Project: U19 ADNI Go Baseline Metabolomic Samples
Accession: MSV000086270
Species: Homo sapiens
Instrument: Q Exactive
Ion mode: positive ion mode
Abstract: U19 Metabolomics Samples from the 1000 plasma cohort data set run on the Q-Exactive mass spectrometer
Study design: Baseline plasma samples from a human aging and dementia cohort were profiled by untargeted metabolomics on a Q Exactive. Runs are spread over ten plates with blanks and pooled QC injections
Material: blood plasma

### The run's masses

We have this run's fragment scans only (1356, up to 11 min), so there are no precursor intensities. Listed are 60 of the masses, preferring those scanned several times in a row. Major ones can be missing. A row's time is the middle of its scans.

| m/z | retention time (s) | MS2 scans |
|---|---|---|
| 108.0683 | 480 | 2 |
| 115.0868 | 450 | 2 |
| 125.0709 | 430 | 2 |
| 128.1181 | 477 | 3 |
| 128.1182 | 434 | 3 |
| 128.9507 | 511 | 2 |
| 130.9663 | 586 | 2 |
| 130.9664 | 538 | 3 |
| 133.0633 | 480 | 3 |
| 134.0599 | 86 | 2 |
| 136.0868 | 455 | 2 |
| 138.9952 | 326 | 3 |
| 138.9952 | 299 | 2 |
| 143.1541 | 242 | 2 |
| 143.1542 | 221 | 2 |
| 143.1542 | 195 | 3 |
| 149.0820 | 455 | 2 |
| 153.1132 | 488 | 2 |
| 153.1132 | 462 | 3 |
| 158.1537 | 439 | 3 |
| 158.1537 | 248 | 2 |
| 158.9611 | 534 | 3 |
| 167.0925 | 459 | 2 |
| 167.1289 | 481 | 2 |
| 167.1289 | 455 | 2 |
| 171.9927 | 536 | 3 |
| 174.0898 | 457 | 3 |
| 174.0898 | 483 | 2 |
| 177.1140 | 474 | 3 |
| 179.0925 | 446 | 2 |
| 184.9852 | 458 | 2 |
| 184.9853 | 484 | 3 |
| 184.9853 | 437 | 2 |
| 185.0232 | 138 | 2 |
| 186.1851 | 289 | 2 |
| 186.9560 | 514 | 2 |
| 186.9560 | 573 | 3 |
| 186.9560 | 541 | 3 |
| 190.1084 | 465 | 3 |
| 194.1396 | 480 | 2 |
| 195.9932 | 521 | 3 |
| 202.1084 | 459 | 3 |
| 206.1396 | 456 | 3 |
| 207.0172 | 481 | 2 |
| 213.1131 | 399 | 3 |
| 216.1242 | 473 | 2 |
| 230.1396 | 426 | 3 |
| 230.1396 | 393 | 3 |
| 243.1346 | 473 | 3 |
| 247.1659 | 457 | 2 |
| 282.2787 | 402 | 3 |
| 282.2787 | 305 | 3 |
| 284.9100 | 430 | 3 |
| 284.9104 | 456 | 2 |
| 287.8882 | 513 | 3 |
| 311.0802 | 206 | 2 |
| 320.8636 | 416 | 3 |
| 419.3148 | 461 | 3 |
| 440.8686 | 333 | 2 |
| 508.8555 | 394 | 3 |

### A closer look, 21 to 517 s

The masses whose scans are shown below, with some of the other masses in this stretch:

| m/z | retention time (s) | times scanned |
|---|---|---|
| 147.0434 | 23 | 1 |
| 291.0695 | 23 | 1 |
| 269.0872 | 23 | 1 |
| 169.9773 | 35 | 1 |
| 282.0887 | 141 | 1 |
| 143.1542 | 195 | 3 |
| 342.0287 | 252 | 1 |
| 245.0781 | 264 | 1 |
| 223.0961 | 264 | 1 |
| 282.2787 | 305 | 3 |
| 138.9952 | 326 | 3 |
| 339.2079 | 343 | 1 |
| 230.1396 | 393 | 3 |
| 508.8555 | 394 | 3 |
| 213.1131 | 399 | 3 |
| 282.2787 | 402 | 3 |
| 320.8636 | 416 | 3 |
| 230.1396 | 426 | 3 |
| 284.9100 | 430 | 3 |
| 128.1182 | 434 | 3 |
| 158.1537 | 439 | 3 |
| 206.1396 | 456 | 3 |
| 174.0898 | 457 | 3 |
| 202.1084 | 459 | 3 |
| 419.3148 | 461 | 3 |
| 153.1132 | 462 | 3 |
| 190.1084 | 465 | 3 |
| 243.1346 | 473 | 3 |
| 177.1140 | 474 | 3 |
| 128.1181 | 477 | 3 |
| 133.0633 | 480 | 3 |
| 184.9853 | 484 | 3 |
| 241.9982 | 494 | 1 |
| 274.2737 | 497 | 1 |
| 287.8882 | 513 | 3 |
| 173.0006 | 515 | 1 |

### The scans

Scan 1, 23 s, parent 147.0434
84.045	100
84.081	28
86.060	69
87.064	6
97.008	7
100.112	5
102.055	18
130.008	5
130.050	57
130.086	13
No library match. No confident formula. Low-mass fragments fit 86.060 C4H8NO+, 84.081 C5H10N+, 84.045 C4H6NO+. Commonly read as 84.081 (lysine or pipecolate immonium), 84.045 (glutamate or glutamine fragment), though other structures fit.

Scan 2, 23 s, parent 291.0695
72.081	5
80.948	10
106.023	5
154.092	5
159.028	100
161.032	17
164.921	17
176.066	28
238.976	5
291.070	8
Likely Inosine, O=c1nc[nH]c2c1ncn2C1OC(CO)C(O)C1O (C10H12N4O5, [M+Na]+). (p = 0.80).
Assigned peaks: 72.081 C4H10N+ | 159.028 C5H4N4NaO+ | 291.070 C10H12N4NaO5+ precursor
Chance of each structure for C10H12N4O5 [M+Na]+: Inosine, O=c1nc[nH]c2c1ncn2C1OC(CO)C(O)C1O, p=80% | Allopurinol riboside, OCC1OC(n2ncc3c(O)ncnc32)C(O)C1O, p=3% | none of these, p=17%

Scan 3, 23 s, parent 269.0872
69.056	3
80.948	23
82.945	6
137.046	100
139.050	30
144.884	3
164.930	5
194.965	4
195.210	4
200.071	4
Appears at about the same time as scan 2, and together they fit one molecule, C10H12N4O5, as [M+Na]+ there and [M+H]+ here. That would make the ion C10H13N4O5+.
Assigned peaks: 137.046 C5H5N4O+

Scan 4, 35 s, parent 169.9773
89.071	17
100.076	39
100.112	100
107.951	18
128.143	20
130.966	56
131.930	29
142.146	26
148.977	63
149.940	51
Probably not a sample metabolite as such: iron adduct ion, FeC4H6N2O2+. (p = 0.97)

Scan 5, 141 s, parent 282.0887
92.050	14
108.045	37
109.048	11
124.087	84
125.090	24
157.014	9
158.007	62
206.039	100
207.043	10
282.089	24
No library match. No confident formula. Low-mass fragments fit 124.087 C6H10N3+, 108.045 C6H6NO+, 92.050 C6H6N+.

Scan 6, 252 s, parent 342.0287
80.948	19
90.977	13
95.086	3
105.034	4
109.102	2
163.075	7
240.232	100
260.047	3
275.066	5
The ion is C15H14Cl2NO4+. A better scan would help confirm this. Some main peaks are unassigned, so the spectrum may be mixed.

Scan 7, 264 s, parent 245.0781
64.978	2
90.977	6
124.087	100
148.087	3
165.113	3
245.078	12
The ion is C12H14NaO4+. This ion alone may not settle the call.

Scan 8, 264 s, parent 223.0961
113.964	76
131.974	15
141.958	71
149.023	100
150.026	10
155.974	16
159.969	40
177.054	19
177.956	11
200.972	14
Diethyl phthalate, CCOC(=O)c1ccccc1C(=O)OCC; C12H14O4, [M+H]+. No standard was run. Some main peaks are unassigned, so the spectrum may be mixed.

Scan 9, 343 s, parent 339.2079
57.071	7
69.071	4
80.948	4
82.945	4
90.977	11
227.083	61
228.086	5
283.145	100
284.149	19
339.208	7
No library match. Formula candidates: C19H32O3P+ 0.24. Neutral losses: C4H8 to 283.145.

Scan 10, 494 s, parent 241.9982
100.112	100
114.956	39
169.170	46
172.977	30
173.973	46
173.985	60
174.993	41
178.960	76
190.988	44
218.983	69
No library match. No confident formula.

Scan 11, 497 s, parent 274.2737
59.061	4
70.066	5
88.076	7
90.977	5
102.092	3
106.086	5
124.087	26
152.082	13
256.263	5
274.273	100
The ion is C16H36NO2+.

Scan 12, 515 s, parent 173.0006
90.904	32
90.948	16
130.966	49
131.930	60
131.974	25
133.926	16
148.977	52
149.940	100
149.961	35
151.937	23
Reads as inorganic or metal-containing ion. (p = 0.80)

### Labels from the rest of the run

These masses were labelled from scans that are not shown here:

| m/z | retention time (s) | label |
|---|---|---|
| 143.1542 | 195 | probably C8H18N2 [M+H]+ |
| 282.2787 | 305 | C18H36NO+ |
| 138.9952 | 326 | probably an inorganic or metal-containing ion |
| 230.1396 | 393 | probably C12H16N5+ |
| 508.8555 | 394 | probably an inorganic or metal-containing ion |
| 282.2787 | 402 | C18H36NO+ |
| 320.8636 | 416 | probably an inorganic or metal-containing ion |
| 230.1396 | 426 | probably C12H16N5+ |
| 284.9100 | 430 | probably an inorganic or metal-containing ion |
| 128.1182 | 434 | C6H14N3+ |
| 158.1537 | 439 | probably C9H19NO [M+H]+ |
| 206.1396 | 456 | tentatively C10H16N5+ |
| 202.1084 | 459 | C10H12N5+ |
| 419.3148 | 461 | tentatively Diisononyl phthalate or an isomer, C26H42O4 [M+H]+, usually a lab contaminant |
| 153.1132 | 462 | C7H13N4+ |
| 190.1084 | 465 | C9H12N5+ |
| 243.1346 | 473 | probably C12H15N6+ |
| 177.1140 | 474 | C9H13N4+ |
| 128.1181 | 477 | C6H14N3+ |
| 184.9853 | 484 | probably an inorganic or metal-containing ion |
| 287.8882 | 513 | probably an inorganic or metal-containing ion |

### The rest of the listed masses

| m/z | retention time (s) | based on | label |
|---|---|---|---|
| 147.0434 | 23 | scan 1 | unassigned |
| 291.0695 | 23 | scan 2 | likely Inosine, C10H12N4O5 [M+Na]+ |
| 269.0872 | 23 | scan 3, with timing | probably [M+H]+ of the molecule that gives 291.0695 (likely Inosine) |
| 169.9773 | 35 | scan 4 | probably an iron adduct ion |
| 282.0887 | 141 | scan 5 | unassigned |
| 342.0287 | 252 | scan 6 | probably C15H14Cl2NO4+ (the spectrum may be mixed) |
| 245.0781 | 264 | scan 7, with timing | probably [M+Na]+ of the molecule that gives 223.0961 (likely Diethyl phthalate), usually a lab contaminant |
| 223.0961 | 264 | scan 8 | likely Diethyl phthalate, C12H14O4 [M+H]+ (the spectrum may be mixed), usually a lab contaminant |
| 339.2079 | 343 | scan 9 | unassigned |
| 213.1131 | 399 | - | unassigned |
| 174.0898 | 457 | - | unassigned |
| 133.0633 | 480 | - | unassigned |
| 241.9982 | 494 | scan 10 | unassigned |
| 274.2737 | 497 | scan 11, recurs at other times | probably C16H36NO2+ (perhaps background, or a peak's tail) |
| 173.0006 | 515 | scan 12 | probably an inorganic or metal-containing ion |

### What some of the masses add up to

- At 23 s, 2 masses probably come from one molecule, likely Inosine (C10H12N4O5): 291.0695 [M+Na]+ and 269.0872 [M+H]+.
- At 264 s, 2 masses probably come from one molecule, likely Diethyl phthalate (C12H14O4), usually a lab contaminant: 223.0961 [M+H]+ and 245.0781 [M+Na]+.